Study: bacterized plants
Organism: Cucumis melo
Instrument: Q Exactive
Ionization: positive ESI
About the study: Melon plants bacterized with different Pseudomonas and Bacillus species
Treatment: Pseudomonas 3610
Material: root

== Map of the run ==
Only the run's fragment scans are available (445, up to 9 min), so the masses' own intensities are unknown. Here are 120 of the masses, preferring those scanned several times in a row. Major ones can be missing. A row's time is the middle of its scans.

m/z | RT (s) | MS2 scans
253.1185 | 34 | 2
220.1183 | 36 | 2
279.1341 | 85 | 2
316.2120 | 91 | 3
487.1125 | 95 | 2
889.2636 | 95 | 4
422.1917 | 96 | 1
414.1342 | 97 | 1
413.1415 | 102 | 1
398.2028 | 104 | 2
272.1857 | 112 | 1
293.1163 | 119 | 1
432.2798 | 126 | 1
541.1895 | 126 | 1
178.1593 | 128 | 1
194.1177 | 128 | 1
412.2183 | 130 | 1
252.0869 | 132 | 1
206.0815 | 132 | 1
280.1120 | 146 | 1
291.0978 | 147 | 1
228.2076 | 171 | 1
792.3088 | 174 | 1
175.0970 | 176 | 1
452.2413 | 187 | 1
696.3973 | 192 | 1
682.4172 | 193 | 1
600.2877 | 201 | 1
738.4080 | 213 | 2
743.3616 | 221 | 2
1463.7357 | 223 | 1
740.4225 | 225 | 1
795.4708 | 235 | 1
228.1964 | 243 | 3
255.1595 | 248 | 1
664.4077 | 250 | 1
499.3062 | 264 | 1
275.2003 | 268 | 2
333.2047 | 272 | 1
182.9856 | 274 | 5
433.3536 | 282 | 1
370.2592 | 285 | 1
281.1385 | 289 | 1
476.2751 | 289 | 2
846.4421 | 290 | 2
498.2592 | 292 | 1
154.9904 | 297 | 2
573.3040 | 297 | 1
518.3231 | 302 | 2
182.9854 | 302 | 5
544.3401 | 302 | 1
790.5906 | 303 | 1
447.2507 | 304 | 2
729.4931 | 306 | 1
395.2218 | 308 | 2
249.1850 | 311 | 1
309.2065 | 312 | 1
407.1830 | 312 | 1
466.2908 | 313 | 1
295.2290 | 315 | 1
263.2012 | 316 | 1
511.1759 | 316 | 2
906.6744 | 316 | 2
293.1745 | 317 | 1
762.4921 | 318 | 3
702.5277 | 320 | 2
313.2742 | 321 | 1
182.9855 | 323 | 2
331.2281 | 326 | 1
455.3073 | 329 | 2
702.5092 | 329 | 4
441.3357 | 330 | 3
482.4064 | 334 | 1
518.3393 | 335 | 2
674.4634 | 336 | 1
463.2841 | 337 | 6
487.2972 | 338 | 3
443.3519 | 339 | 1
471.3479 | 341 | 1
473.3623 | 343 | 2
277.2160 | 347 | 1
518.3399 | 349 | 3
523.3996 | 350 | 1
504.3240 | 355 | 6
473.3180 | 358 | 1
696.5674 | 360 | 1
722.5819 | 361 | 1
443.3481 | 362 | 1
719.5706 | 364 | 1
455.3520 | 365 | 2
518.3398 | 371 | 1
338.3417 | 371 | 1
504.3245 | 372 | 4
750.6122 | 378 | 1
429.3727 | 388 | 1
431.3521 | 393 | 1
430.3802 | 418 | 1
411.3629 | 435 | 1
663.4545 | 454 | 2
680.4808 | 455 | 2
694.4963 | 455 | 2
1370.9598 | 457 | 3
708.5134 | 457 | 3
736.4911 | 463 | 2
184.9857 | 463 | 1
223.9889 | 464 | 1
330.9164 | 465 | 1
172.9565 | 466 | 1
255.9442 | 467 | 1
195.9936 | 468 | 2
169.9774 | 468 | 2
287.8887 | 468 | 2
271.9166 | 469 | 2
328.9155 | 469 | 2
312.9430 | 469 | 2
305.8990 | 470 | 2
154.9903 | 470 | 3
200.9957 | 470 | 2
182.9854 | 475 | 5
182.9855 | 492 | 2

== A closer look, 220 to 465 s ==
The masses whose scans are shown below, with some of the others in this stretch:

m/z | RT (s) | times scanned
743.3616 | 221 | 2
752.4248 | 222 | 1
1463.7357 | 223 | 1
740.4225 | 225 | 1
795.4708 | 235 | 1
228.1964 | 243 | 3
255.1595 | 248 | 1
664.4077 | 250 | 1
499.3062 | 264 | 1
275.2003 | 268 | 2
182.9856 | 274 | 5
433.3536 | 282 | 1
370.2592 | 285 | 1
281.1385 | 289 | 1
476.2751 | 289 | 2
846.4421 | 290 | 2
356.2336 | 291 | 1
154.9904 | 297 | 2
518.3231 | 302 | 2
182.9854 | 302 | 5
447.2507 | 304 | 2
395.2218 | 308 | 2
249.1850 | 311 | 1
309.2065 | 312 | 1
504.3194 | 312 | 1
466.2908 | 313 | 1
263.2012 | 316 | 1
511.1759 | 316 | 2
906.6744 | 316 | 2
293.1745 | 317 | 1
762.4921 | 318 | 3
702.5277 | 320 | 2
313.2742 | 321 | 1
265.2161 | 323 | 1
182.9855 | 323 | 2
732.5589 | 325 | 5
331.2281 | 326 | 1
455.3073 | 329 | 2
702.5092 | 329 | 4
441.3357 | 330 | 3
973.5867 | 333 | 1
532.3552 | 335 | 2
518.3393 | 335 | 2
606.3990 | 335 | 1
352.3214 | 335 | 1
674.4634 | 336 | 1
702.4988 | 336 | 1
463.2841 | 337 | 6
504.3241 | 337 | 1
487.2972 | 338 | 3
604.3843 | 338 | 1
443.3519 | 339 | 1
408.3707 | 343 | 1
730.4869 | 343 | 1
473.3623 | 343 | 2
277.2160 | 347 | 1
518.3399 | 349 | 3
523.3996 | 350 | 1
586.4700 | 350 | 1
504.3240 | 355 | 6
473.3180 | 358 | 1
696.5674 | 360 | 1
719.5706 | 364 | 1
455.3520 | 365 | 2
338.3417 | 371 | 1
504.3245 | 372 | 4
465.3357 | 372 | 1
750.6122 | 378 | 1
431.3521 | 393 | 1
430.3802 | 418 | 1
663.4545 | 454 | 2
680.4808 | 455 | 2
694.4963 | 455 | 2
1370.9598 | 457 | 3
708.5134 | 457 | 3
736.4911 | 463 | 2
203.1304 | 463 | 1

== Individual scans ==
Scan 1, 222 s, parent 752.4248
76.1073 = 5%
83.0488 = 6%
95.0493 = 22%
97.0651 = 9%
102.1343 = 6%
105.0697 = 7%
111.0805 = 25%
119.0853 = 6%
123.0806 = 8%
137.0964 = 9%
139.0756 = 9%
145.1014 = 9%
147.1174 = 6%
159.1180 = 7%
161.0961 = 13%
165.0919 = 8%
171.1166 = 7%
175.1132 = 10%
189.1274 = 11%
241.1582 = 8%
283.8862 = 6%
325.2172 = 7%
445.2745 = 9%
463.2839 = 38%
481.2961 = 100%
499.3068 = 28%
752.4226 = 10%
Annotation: C39H62NO13+; most likely C39H58O13 as [M+NH4]+. No structure assigned. Likely class: Steroids and steroid derivatives.
Peak assignments: 83.0488 C5H7O+; 95.0493 C6H7O+; 97.0651 C6H9O+; 105.0697 C8H9+; 111.0805 C7H11O+; 119.0853 C9H11+; 123.0806 C8H11O+; 137.0964 C9H13O+; 139.0756 C8H11O2+; 145.1014 C11H13+; 147.1174 C11H15+; 161.0961 C11H13O+; 165.0919 C10H13O2+; 171.1166 C13H15+; 189.1274 C13H17O+; 241.1582 C17H21O+; 325.2172 C22H29O2+; 481.2961 C30H41O5+; 499.3068 C30H43O6+; 752.4226 C39H62NO13+ precursor

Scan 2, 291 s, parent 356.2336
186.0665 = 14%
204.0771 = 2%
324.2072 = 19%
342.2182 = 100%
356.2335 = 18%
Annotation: C21H30N3O2+; most likely C21H29N3O2 as [M+H]+. No structure assigned.
Peak assignments: 186.0665 C10H8N3O+; 324.2072 C20H26N3O+; 342.2182 C20H28N3O2+; 356.2335 C21H30N3O2+ precursor

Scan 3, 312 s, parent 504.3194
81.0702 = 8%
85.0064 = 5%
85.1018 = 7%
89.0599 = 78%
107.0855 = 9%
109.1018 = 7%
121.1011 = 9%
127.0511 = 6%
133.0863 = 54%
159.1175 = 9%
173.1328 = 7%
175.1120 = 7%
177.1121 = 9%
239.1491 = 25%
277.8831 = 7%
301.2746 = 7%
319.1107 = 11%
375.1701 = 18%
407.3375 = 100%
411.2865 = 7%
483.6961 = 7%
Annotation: [M+NH4]+ of C22H46O9S; probably C12-alkyl-5-ethoxy-sulfate, CCCCCCCCCCCCOCCOCCOCCOCCOCCOS(=O)(=O)O or a near isomer. Likely class: Organic sulfuric acids and derivatives.
Peak assignments: 81.0702 C6H9+; 85.1018 C6H13+; 89.0599 C4H9O2+; 107.0855 C8H11+; 109.1018 C8H13+; 121.1011 C9H13+; 133.0863 C6H13O3+; 159.1175 C12H15+; 173.1328 C13H17+; 175.1120 C12H15O+; 177.1121 C8H17O4+; 239.1491 C10H23O6+; 301.2746 C18H37O3+; 375.1701 C14H31O9S+; 407.3375 C22H47O6+

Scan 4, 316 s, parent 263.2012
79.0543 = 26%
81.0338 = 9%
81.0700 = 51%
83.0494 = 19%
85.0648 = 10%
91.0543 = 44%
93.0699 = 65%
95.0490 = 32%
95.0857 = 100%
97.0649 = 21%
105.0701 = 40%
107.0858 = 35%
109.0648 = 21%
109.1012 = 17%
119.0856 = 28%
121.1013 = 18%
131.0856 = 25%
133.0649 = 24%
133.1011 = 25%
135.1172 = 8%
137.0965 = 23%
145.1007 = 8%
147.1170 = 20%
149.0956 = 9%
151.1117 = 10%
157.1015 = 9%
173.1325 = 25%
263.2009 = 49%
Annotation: Ion formula C17H27O2+; adduct and structure open.
Peak assignments: 79.0543 C6H7+; 81.0338 C5H5O+; 81.0700 C6H9+; 83.0494 C5H7O+; 85.0648 C5H9O+; 91.0543 C7H7+; 93.0699 C7H9+; 95.0490 C6H7O+; 95.0857 C7H11+; 97.0649 C6H9O+; 105.0701 C8H9+; 107.0858 C8H11+; 109.0648 C7H9O+; 109.1012 C8H13+; 119.0856 C9H11+; 121.1013 C9H13+; 131.0856 C10H11+; 133.0649 C9H9O+; 133.1011 C10H13+; 135.1172 C10H15+; 137.0965 C9H13O+; 145.1007 C11H13+; 147.1170 C11H15+; 149.0956 C10H13O+; 151.1117 C10H15O+; 173.1325 C13H17+; 263.2009 C17H27O2+ precursor

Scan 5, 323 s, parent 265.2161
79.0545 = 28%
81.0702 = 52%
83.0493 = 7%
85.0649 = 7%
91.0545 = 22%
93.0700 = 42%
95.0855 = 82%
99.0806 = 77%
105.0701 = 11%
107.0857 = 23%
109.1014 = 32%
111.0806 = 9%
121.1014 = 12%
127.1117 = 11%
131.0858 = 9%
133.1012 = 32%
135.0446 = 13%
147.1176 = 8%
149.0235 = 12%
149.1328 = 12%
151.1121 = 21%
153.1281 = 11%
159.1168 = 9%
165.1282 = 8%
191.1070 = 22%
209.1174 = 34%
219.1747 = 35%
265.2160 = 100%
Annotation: Ion formula C17H29O2+; adduct and structure open.
Peak assignments: 79.0545 C6H7+; 81.0702 C6H9+; 83.0493 C5H7O+; 85.0649 C5H9O+; 91.0545 C7H7+; 93.0700 C7H9+; 95.0855 C7H11+; 99.0806 C6H11O+; 105.0701 C8H9+; 107.0857 C8H11+; 109.1014 C8H13+; 111.0806 C7H11O+; 121.1014 C9H13+; 127.1117 C8H15O+; 131.0858 C10H11+; 133.1012 C10H13+; 147.1176 C11H15+; 149.1328 C11H17+; 151.1121 C10H15O+; 153.1281 C10H17O+; 165.1282 C11H17O+; 219.1747 C15H23O+; 265.2160 C17H29O2+ precursor

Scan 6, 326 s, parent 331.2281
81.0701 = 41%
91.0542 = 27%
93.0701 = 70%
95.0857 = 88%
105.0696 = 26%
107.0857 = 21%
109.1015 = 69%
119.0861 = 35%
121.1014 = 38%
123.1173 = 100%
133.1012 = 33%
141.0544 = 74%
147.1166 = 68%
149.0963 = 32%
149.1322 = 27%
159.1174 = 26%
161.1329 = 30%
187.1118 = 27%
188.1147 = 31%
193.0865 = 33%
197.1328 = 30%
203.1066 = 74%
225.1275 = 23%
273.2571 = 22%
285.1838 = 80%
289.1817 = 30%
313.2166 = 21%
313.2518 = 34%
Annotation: Tentative composition C21H31O3+.
Peak assignments: 81.0701 C6H9+; 91.0542 C7H7+; 93.0701 C7H9+; 95.0857 C7H11+; 105.0696 C8H9+; 107.0857 C8H11+; 109.1015 C8H13+; 119.0861 C9H11+; 121.1014 C9H13+; 123.1173 C9H15+; 133.1012 C10H13+; 141.0544 C7H9O3+; 147.1166 C11H15+; 149.0963 C10H13O+; 149.1322 C11H17+; 159.1174 C12H15+; 161.1329 C12H17+; 187.1118 C13H15O+; 193.0865 C11H13O3+; 197.1328 C15H17+; 203.1066 C13H15O2+; 285.1838 C19H25O2+; 313.2166 C21H29O2+

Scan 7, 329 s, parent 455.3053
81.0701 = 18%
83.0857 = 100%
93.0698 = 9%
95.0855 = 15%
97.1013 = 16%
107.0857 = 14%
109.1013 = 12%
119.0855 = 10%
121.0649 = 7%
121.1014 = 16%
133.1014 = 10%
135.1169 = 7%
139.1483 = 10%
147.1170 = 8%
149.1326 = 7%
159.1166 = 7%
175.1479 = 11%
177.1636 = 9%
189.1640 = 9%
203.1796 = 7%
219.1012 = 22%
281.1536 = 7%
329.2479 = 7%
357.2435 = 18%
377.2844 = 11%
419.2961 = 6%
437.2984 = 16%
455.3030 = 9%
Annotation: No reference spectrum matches. Ranked ion formulas (unconfirmed): C23H43N4O3S+ 0.40. By mass alone: 159.1166 C12H15+, 149.1326 C11H17+, 147.1170 C11H15+, 139.1483 C10H19+, 135.1169 C10H15+, 133.1014 C10H13+, 121.1014 C9H13+, 121.0649 C8H9O+, 119.0855 C9H11+, 109.1013 C8H13+, 107.0857 C8H11+, 97.1013 C7H13+, 95.0855 C7H11+, 93.0698 C7H9+, 83.0857 C6H11+, 81.0701 C6H9+.

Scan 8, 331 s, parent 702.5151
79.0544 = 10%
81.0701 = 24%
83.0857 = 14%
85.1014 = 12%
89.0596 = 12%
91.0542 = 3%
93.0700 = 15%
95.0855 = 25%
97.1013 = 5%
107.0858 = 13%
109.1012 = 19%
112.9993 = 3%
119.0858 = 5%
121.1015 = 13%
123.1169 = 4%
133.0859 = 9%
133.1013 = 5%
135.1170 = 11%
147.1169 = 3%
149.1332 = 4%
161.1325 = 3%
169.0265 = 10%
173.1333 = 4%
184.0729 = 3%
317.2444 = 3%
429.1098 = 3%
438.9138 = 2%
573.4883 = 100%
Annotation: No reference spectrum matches. Ranked ion formulas (unconfirmed): C38H72NO10+ 0.61. Assuming C38H72NO10+: assigned product ions: 573.4883 C37H65O4+, 149.1332 C11H17+, 135.1170 C10H15+, 133.1013 C10H13+, 123.1169 C9H15+, 121.1015 C9H13+, 119.0858 C9H11+, 109.1012 C8H13+, 107.0858 C8H11+, 97.1013 C7H13+, 95.0855 C7H11+, 93.0700 C7H9+, 85.1014 C6H13+, 83.0857 C6H11+, 81.0701 C6H9+, 79.0544 C6H7+.

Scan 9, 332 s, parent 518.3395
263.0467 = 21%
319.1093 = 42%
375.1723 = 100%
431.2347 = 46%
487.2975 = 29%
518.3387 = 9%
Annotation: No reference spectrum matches. Ranked ion formulas (unconfirmed): C30H49NO4P+ 0.32. Neutral losses: CH5N to 487.2975.

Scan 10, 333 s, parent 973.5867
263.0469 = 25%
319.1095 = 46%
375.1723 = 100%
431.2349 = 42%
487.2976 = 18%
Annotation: Tentative composition C58H87O8P2+.
Peak assignments: 263.0469 C13H12O4P+; 319.1095 C17H20O4P+; 375.1723 C21H28O4P+; 431.2349 C25H36O4P+

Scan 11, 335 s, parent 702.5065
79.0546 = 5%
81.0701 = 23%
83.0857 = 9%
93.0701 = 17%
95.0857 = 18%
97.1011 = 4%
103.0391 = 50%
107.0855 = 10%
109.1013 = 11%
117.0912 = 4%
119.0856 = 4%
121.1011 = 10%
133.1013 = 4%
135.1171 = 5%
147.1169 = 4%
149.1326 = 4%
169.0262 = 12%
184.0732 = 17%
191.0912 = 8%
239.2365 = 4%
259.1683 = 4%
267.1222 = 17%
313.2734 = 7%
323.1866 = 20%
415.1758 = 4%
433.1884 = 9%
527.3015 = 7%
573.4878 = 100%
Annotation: Tentatively CCC=CCC=CCC=CCCCCCCCC(=O)OC(COC(=O)CCCCCCCCCCCCCCC)COP(=O)(O)OC or a related isomer (C38H69O8P, [M+NH4]+). Likely class: Glycerophospholipids. This scan alone may not settle the call.
Peak assignments: 79.0546 C6H7+; 81.0701 C6H9+; 83.0857 C6H11+; 93.0701 C7H9+; 95.0857 C7H11+; 97.1011 C7H13+; 103.0391 C4H7O3+; 107.0855 C8H11+; 109.1013 C8H13+; 117.0912 C6H13O2+; 121.1011 C9H13+; 133.1013 C10H13+; 135.1171 C10H15+; 169.0262 C4H10O5P+; 184.0732 C5H15NO4P+; 191.0912 C8H15O5+; 239.2365 C16H31O+; 267.1222 C14H19O5+; 313.2734 C19H37O3+; 323.1866 C18H27O5+; 573.4878 C37H65O4+

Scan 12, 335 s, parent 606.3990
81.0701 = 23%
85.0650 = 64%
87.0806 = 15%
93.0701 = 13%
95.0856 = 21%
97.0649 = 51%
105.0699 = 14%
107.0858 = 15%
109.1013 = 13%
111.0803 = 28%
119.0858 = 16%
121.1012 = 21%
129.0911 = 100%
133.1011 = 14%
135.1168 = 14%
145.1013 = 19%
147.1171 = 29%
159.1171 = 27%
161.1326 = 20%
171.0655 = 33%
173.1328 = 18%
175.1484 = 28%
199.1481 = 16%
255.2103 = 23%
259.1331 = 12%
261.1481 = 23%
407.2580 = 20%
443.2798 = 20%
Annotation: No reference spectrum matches. Ranked ion formulas (unconfirmed): C34H56NO8+ 0.22. By mass alone: 173.1328 C13H17+, 161.1326 C12H17+, 159.1171 C12H15+, 147.1171 C11H15+, 145.1013 C11H13+, 135.1168 C10H15+, 133.1011 C10H13+, 129.0911 C7H13O2+, 121.1012 C9H13+, 119.0858 C9H11+, 109.1013 C8H13+, 107.0858 C8H11+, 105.0699 C8H9+, 97.0649 C6H9O+, 95.0856 C7H11+, 93.0701 C7H9+, 87.0806 C5H11O+, 85.0650 C5H9O+, 81.0701 C6H9+.

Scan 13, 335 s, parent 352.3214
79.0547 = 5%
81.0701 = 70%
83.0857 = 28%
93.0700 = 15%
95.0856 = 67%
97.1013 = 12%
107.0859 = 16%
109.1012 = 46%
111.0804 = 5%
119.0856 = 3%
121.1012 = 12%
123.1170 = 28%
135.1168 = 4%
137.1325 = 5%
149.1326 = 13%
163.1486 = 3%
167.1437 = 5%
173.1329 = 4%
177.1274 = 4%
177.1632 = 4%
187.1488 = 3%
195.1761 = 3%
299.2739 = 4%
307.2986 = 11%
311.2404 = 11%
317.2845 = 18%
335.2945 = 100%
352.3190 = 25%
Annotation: Tentatively the lipid FA 22:3 (C22H38O2, [M+NH4]+).
Peak assignments: 79.0547 C6H7+; 81.0701 C6H9+; 83.0857 C6H11+; 93.0700 C7H9+; 95.0856 C7H11+; 97.1013 C7H13+; 107.0859 C8H11+; 109.1012 C8H13+; 111.0804 C7H11O+; 121.1012 C9H13+; 123.1170 C9H15+; 135.1168 C10H15+; 137.1325 C10H17+; 149.1326 C11H17+; 167.1437 C11H19O+; 173.1329 C13H17+; 177.1274 C12H17O+; 307.2986 C21H39O+; 317.2845 C22H37O+; 335.2945 C22H39O2+; 352.3190 C22H42NO2+ precursor

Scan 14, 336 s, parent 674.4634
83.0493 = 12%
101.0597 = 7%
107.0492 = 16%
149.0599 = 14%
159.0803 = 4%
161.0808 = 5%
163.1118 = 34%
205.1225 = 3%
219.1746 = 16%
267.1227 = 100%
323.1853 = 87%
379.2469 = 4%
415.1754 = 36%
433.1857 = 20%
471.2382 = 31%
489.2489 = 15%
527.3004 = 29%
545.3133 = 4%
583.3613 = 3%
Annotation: Likely CC(C)(C)c1cc(CCC(=O)OCC(CO)(CO)COC(=O)CCc2cc(C(C)(C)C)c(O)c(C(C)(C)C)c2)cc(C(C)(C)C)c1O (C39H60O8, [M+NH4]+). Likely class: Benzene and substituted derivatives.
Peak assignments: 83.0493 C5H7O+; 101.0597 C5H9O2+; 107.0492 C7H7O+ hydroxybenzyl; 149.0599 C9H9O2+; 161.0808 C7H13O4+; 163.1118 C11H15O+; 219.1746 C15H23O+; 267.1227 C14H19O5+; 323.1853 C18H27O5+; 379.2469 C22H35O5+; 433.1857 C23H29O8+; 489.2489 C27H37O8+; 545.3133 C31H45O8+
Possible structures for C39H60O8 [M+NH4]+ (probability): CC(C)(C)c1cc(CCC(=O)OCC(CO)(CO)COC(=O)CCc2cc(C(C)(C)C)c(O)c(C(C)(C)C)c2)cc(C(C)(C)C)c1O, p=77%; other, p=23%

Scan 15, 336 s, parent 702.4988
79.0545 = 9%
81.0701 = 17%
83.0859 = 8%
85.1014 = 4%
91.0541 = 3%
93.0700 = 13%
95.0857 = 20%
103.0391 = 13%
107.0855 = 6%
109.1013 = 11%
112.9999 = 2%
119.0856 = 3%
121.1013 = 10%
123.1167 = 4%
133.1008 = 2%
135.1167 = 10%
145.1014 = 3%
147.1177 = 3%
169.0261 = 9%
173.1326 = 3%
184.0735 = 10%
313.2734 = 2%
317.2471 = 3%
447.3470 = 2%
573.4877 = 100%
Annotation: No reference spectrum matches. Ranked ion formulas (unconfirmed): C38H72NO8S+ 0.32; C41H68NO8+ 0.16. By mass alone: 135.1167 C10H15+, 121.1013 C9H13+, 109.1013 C8H13+, 107.0855 C8H11+, 103.0391 C4H7O3+, 95.0857 C7H11+, 93.0700 C7H9+, 83.0859 C6H11+, 81.0701 C6H9+, 79.0545 C6H7+.

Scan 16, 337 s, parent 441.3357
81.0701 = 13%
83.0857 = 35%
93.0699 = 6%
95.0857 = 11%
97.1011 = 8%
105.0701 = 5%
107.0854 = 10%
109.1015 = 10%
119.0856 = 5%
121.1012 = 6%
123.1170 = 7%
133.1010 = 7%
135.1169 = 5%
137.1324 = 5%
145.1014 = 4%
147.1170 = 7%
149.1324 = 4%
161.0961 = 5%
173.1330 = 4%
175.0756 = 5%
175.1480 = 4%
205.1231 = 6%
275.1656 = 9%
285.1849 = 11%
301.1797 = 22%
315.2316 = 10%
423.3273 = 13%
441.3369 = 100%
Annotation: Ion formula C29H45O3+; adduct and structure open. This scan alone may not settle the call.
Peak assignments: 81.0701 C6H9+; 83.0857 C6H11+; 93.0699 C7H9+; 95.0857 C7H11+; 97.1011 C7H13+; 105.0701 C8H9+; 107.0854 C8H11+; 109.1015 C8H13+; 119.0856 C9H11+; 121.1012 C9H13+; 123.1170 C9H15+; 133.1010 C10H13+; 135.1169 C10H15+; 137.1324 C10H17+; 145.1014 C11H13+; 147.1170 C11H15+; 149.1324 C11H17+; 161.0961 C11H13O+; 173.1330 C13H17+; 175.0756 C11H11O2+; 175.1480 C13H19+; 205.1231 C13H17O2+; 275.1656 C17H23O3+; 285.1849 C19H25O2+; 301.1797 C19H25O3+; 315.2316 C21H31O2+; 423.3273 C29H43O2+; 441.3369 C29H45O3+ precursor

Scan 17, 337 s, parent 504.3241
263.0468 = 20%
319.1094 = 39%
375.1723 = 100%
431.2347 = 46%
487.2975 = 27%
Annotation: Tentatively CC(C)(C)c1cc2c(c(C(C)(C)C)c1)OP(=O)(O)Oc1c(cc(C(C)(C)C)cc1C(C)(C)C)C2 (C29H43O4P, [M+NH4]+).
Peak assignments: 263.0468 C13H12O4P+; 319.1094 C17H20O4P+; 375.1723 C21H28O4P+; 431.2347 C25H36O4P+; 487.2975 C29H44O4P+
Possible structures for C29H43O4P [M+NH4]+ (probability): CC(C)(C)c1cc2c(c(C(C)(C)C)c1)OP(=O)(O)Oc1c(cc(C(C)(C)C)cc1C(C)(C)C)C2, p=63%; other, p=37%

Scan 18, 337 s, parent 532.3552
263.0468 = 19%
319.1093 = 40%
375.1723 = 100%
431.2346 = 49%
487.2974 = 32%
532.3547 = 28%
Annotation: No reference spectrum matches. Ranked ion formulas (unconfirmed): C31H51NO4P+ 0.34. Neutral losses: C2H7N to 487.2974.

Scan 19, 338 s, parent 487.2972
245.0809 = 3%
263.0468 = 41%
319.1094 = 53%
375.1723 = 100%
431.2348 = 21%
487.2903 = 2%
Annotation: Elutes with scan 17, and together they fit one molecule, C29H43O4P, as [M+NH4]+ there and [M+H]+ here. Tentatively CC(C)(C)c1cc2c(c(C(C)(C)C)c1)OP(=O)(O)Oc1c(cc(C(C)(C)C)cc1C(C)(C)C)C2 (C29H43O4P, [M+H]+). Likely class: Organic phosphoric acids and derivatives.
Peak assignments: 263.0468 C13H12O4P+; 319.1094 C17H20O4P+; 375.1723 C21H28O4P+; 431.2348 C25H36O4P+
Possible structures for C29H43O4P [M+H]+ (probability): CC(C)(C)c1cc2c(c(C(C)(C)C)c1)OP(=O)(O)Oc1c(cc(C(C)(C)C)cc1C(C)(C)C)C2, p=54%; CC(C)(C)c1ccc2c(C(C)(C)C)c1Cc1c(C(C)(C)C)ccc(c1C(C)(C)C)OP(=O)(O)O2, p=4%; COP1(=O)Oc2c(cc(C(C)(C)C)cc2C(C)(C)C)-c2cc(C(C)(C)C)cc(C(C)(C)C)c2O1, p=4%; CC(C)(C)c1cc2c(c(C(C)(C)C)c1)Cc1c(cc(C(C)(C)C)cc1C(C)(C)C)OP(=O)(O)O2, p=4%; other, p=34%

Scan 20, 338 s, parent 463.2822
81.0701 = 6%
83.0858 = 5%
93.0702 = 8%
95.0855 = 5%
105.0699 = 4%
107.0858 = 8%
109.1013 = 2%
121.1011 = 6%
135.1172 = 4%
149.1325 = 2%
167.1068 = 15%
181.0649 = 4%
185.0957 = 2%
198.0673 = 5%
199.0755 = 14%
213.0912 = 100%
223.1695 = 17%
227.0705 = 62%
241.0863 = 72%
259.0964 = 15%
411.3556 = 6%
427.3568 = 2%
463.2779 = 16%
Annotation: Reads as siloxane background ion. This scan alone may not settle the call.

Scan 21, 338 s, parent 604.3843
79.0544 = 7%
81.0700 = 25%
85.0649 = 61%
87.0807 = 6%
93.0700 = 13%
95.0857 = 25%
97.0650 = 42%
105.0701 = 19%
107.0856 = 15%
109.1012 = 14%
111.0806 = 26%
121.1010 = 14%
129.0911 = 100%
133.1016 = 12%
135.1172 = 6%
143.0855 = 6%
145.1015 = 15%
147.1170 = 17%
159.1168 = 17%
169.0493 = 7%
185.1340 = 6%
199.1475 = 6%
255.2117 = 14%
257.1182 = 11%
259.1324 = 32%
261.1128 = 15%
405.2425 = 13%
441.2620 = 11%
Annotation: Tentatively Tetronomycin, C=C1OC(=O)C(C(=O)C(C)C2C(C)CCCC2C=C(CO)C2OC(C=CCC3CCC(C(C)OC)O3)CCC2C)=C1O (C34H50O8, [M+NH4]+).
Peak assignments: 79.0544 C6H7+; 81.0700 C6H9+; 85.0649 C5H9O+; 87.0807 C5H11O+; 93.0700 C7H9+; 95.0857 C7H11+; 97.0650 C6H9O+; 105.0701 C8H9+; 107.0856 C8H11+; 109.1012 C8H13+; 111.0806 C7H11O+; 121.1010 C9H13+; 129.0911 C7H13O2+; 133.1016 C10H13+; 135.1172 C10H15+; 143.0855 C11H11+; 145.1015 C11H13+; 147.1170 C11H15+; 159.1168 C12H15+; 169.0493 C8H9O4+; 199.1475 C15H19+; 255.2117 C19H27+; 257.1182 C16H17O3+; 259.1324 C16H19O3+; 261.1128 C15H17O4+; 441.2620 C27H37O5+
Possible structures for C34H50O8 [M+NH4]+ (probability): Tetronomycin, C=C1OC(=O)C(C(=O)C(C)C2C(C)CCCC2C=C(CO)C2OC(C=CCC3CCC(C(C)OC)O3)CCC2C)=C1O, p=65%; other, p=35%

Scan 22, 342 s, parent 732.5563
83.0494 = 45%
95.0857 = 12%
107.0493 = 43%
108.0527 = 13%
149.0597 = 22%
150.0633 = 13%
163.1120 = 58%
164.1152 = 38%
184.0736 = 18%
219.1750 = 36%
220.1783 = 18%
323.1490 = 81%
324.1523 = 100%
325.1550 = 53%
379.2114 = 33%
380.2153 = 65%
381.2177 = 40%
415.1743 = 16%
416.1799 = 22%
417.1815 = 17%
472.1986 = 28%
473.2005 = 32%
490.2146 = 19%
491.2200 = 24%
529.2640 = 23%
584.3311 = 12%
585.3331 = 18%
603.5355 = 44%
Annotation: Ion formula C40H79NO8P+; adduct and structure open. Likely class: Glycerophospholipids. This scan alone may not settle the call.
Peak assignments: 83.0494 C5H7O+; 95.0857 C7H11+; 107.0493 C7H7O+; 149.0597 C9H9O2+; 163.1120 C11H15O+; 184.0736 C5H15NO4P+; 219.1750 C15H23O+; 325.1550 C17H26O4P+; 381.2177 C21H34O4P+; 603.5355 C39H71O4+

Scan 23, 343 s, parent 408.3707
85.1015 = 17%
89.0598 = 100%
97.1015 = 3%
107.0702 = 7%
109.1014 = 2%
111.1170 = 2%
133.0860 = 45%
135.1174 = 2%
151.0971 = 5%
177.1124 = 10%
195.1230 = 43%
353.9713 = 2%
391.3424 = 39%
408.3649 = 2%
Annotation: Tentatively 2-[2-[2-(2-tetradecoxyethoxy)ethoxy]ethoxy]ethanol, CCCCCCCCCCCCCCOCCOCCOCCOCCO or a related isomer (C22H46O5, [M+NH4]+). Likely class: Organooxygen compounds.
Peak assignments: 85.1015 C6H13+; 107.0702 C4H11O3+; 151.0971 C6H15O4+; 195.1230 C8H19O5+; 391.3424 C22H47O5+; 408.3649 C22H50NO5+ precursor

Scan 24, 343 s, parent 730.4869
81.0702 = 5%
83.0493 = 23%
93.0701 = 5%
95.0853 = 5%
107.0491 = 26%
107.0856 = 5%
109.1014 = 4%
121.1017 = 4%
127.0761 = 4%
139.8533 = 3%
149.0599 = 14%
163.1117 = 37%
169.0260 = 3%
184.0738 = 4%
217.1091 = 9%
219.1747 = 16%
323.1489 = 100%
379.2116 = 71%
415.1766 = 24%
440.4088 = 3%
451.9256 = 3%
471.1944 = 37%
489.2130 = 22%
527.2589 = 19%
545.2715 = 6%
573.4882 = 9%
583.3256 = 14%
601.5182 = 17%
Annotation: C42H68NO9+; most likely C42H64O9 as [M+NH4]+. No structure assigned. Likely class: Benzene and substituted derivatives.
Peak assignments: 81.0702 C6H9+; 83.0493 C5H7O+; 93.0701 C7H9+; 95.0853 C7H11+; 107.0491 C7H7O+; 107.0856 C8H11+; 127.0761 C7H11O2+; 149.0599 C9H9O2+; 163.1117 C11H15O+; 219.1747 C15H23O+; 323.1489 C17H23O6+; 379.2116 C21H31O6+; 415.1766 C23H27O7+; 489.2130 C26H33O9+; 573.4882 C37H65O4+
Possible structures for C42H64O9 [M+NH4]+ (probability): CCC(=O)OCC(CO)(COC(=O)CCc1cc(C(C)(C)C)c(O)c(C(C)(C)C)c1)COC(=O)CCc1cc(C(C)(C)C)c(O)c(C(C)(C)C)c1 (in silico), p=12%; CC(C)(C)c1cc(CCC(=O)OCC(CO)(COCC2CO2)COC(=O)CCc2cc(C(C)(C)C)c(O)c(C(C)(C)C)c2)cc(C(C)(C)C)c1O (in silico), p=8%; other, p=80%

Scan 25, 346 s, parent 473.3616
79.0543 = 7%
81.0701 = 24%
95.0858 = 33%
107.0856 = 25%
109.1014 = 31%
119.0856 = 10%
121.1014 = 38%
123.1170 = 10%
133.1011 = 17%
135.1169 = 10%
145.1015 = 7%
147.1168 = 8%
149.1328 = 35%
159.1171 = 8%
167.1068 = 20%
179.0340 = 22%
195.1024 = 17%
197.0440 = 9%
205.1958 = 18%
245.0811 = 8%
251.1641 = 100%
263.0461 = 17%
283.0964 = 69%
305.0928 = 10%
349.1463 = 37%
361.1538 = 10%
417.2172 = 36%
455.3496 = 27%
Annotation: Tentative composition C30H49O4+. This scan alone may not settle the call.
Peak assignments: 79.0543 C6H7+; 81.0701 C6H9+; 95.0858 C7H11+; 107.0856 C8H11+; 109.1014 C8H13+; 119.0856 C9H11+; 121.1014 C9H13+; 123.1170 C9H15+; 133.1011 C10H13+; 135.1169 C10H15+; 145.1015 C11H13+; 147.1168 C11H15+; 149.1328 C11H17+; 159.1171 C12H15+; 167.1068 C10H15O2+; 179.0340 C9H7O4+; 195.1024 C11H15O3+; 205.1958 C15H25+; 251.1641 C15H23O3+

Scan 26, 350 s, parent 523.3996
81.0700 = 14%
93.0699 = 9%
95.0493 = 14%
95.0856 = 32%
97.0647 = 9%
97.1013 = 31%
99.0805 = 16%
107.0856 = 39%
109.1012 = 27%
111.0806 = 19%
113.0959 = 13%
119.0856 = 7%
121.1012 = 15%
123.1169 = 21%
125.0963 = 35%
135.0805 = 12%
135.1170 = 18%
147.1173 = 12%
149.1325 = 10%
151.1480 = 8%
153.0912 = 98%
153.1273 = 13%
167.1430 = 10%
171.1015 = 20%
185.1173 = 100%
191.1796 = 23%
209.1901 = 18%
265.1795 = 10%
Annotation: Tentative composition C31H55O6+. Another ion of the same compound would help confirm this.
Peak assignments: 81.0700 C6H9+; 93.0699 C7H9+; 95.0493 C6H7O+; 95.0856 C7H11+; 97.0647 C6H9O+; 97.1013 C7H13+; 99.0805 C6H11O+; 107.0856 C8H11+; 109.1012 C8H13+; 111.0806 C7H11O+; 113.0959 C7H13O+; 119.0856 C9H11+; 121.1012 C9H13+; 123.1169 C9H15+; 125.0963 C8H13O+; 135.0805 C9H11O+; 135.1170 C10H15+; 147.1173 C11H15+; 149.1325 C11H17+; 151.1480 C11H19+; 153.0912 C9H13O2+; 153.1273 C10H17O+; 167.1430 C11H19O+; 171.1015 C9H15O3+; 185.1173 C10H17O3+; 191.1796 C14H23+; 209.1901 C14H25O+; 265.1795 C16H25O3+

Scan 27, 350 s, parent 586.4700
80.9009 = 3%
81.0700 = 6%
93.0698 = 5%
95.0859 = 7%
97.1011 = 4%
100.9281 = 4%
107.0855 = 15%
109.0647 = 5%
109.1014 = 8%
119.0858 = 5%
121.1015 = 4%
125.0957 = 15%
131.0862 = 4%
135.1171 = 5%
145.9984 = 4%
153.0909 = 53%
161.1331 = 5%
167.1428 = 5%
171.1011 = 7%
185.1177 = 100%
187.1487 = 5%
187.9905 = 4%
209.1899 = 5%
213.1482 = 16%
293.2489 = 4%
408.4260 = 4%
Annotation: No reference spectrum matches. Ranked ion formulas (unconfirmed): C33H64NO7+ 0.55. Assuming C33H64NO7+: fragment formulas: 293.2489 C19H33O2+, 213.1482 C12H21O3+, 209.1899 C14H25O+, 187.1487 C14H19+, 185.1177 C10H17O3+, 171.1011 C9H15O3+, 167.1428 C11H19O+, 161.1331 C12H17+, 153.0909 C9H13O2+, 135.1171 C10H15+, 125.0957 C8H13O+, 121.1015 C9H13+, 119.0858 C9H11+, 109.1014 C8H13+, 109.0647 C7H9O+, 107.0855 C8H11+, 95.0859 C7H11+, 93.0698 C7H9+, 81.0700 C6H9+.

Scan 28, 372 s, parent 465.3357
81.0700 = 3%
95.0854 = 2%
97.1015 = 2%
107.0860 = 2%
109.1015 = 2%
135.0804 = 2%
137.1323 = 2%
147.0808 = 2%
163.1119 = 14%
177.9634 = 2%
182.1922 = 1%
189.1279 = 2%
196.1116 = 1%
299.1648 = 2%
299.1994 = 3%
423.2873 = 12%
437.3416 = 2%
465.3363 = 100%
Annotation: Ion formula C31H45O3+; adduct and structure open. Likely class: Prenol lipids.
Peak assignments: 81.0700 C6H9+; 95.0854 C7H11+; 97.1015 C7H13+; 107.0860 C8H11+; 109.1015 C8H13+; 135.0804 C9H11O+; 137.1323 C10H17+; 147.0808 C10H11O+; 163.1119 C11H15O+; 189.1279 C13H17O+; 299.1648 C19H23O3+; 299.1994 C20H27O2+; 437.3416 C30H45O2+; 465.3363 C31H45O3+ precursor

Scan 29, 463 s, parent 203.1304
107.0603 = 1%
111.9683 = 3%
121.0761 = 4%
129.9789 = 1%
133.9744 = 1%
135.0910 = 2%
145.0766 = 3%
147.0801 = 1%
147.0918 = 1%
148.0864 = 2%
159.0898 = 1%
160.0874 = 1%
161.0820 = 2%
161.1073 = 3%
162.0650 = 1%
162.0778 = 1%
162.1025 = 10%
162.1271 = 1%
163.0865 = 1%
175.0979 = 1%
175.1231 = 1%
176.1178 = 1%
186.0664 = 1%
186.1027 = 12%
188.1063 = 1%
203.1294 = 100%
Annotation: Tentative composition C11H15N4+.
Peak assignments: 107.0603 C6H7N2+; 121.0761 C7H9N2+; 135.0910 C8H11N2+; 145.0766 C9H9N2+; 147.0918 C9H11N2+; 148.0864 C8H10N3+; 160.0874 C9H10N3+; 161.0820 C8H9N4+; 161.1073 C10H13N2+; 162.1025 C9H12N3+; 175.0979 C9H11N4+; 176.1178 C10H14N3+; 186.1027 C11H12N3+; 203.1294 C11H15N4+ precursor

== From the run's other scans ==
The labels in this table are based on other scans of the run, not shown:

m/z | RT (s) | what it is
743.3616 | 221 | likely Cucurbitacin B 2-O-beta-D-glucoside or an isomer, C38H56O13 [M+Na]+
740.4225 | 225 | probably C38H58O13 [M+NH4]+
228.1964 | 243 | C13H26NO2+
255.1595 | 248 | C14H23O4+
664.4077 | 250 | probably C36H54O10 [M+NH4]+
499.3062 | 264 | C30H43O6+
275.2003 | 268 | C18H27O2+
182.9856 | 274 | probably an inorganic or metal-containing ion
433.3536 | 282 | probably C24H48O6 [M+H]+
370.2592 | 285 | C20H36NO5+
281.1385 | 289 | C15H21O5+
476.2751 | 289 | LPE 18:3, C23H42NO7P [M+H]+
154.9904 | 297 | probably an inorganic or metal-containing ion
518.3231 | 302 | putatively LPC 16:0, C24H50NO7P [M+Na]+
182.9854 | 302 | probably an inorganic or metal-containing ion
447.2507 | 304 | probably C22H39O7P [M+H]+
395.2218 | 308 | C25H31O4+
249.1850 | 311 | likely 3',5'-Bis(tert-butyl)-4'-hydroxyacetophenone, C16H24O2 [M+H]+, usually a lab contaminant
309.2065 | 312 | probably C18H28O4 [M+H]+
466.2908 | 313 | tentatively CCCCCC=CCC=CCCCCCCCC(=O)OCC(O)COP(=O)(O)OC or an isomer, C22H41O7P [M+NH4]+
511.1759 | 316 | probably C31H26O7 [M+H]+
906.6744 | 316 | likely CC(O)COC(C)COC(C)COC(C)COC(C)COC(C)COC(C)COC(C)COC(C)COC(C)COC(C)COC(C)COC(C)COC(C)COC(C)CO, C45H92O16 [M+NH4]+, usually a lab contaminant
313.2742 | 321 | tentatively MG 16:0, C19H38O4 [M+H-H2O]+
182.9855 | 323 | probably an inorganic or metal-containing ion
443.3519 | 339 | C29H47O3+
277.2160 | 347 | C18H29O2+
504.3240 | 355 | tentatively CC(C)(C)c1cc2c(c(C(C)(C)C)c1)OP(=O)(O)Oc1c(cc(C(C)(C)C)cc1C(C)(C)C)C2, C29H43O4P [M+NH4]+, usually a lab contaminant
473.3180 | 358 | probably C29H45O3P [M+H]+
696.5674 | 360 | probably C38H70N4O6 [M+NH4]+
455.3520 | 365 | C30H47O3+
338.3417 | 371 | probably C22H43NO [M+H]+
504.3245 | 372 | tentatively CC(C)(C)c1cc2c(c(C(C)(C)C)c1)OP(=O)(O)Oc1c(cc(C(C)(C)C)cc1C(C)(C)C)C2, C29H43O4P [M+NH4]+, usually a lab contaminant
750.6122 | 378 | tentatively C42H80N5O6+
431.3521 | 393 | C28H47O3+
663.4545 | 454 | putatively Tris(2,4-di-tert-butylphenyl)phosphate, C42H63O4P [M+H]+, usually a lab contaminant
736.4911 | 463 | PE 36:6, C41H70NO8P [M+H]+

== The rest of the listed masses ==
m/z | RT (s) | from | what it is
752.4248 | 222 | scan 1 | probably C39H58O13 [M+NH4]+
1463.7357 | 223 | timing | probably [2M+Na]+ of the molecule that gives 743.3616 (likely Cucurbitacin B 2-O-beta-D-glucoside or an isomer)
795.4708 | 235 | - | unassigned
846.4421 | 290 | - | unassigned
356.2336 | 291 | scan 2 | probably C21H29N3O2 [M+H]+
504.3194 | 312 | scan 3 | likely C12-alkyl-5-ethoxy-sulfate or an isomer, C22H46O9S [M+NH4]+, usually a lab contaminant
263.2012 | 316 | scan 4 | C17H27O2+
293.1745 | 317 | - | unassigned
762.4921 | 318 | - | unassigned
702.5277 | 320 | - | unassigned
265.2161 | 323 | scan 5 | C17H29O2+
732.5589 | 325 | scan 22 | probably C40H79NO8P+
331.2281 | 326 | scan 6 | tentatively C21H31O3+
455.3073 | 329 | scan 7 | unassigned
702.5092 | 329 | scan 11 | tentatively CCC=CCC=CCC=CCCCCCCCC(=O)OC(COC(=O)CCCCCCCCCCCCCCC)COP(=O)(O)OC or an isomer, C38H69O8P [M+NH4]+
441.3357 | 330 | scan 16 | probably C29H45O3+
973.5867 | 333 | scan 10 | tentatively C58H87O8P2+
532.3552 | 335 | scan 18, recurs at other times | unassigned (perhaps background, or a peak's tail)
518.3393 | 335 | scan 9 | unassigned
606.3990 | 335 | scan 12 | unassigned
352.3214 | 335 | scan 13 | tentatively FA 22:3, C22H38O2 [M+NH4]+
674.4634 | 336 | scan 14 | likely CC(C)(C)c1cc(CCC(=O)OCC(CO)(CO)COC(=O)CCc2cc(C(C)(C)C)c(O)c(C(C)(C)C)c2)cc(C(C)(C)C)c1O, C39H60O8 [M+NH4]+, usually a lab contaminant
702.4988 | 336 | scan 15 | unassigned
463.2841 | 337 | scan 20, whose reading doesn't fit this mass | unassigned
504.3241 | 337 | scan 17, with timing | probably [M+NH4]+ of the molecule that gives 487.2972 (C29H43O4P), usually a lab contaminant
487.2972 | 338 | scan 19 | tentatively CC(C)(C)c1cc2c(c(C(C)(C)C)c1)OP(=O)(O)Oc1c(cc(C(C)(C)C)cc1C(C)(C)C)C2, C29H43O4P [M+H]+, usually a lab contaminant
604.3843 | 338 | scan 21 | tentatively Tetronomycin, C34H50O8 [M+NH4]+
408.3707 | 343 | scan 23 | tentatively 2-[2-[2-(2-tetradecoxyethoxy)ethoxy]ethoxy]ethanol or an isomer, C22H46O5 [M+NH4]+, usually a lab contaminant
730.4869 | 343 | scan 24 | probably C42H64O9 [M+NH4]+
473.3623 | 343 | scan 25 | tentatively C30H49O4+
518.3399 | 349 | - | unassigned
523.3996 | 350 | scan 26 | tentatively C31H55O6+
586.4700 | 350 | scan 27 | unassigned
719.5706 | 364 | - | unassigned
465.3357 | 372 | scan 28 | C31H45O3+
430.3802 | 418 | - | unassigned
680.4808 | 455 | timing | probably [M+NH4]+ of the molecule that gives 663.4545 (putatively Tris(2,4-di-tert-butylphenyl)phosphate), usually a lab contaminant
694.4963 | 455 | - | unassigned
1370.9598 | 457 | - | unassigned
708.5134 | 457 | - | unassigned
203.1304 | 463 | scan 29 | tentatively C11H15N4+

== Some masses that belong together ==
- At 221 s, 2 masses probably come from one molecule, likely Cucurbitacin B 2-O-beta-D-glucoside or an isomer (C38H56O13): 743.3616 [M+Na]+ and 1463.7357 [2M+Na]+.
- At 338 s, 2 masses probably come from one molecule, tentatively CC(C)(C)c1cc2c(c(C(C)(C)C)c1)OP(=O)(O)Oc1c(cc(C(C)(C)C)cc1C(C)(C)C)C2 (C29H43O4P), usually a lab contaminant: 487.2972 [M+H]+ and 504.3241 [M+NH4]+.
- At 454 s, 2 masses probably come from one molecule, putatively Tris(2,4-di-tert-butylphenyl)phosphate (C42H63O4P), usually a lab contaminant: 663.4545 [M+H]+ and 680.4808 [M+NH4]+.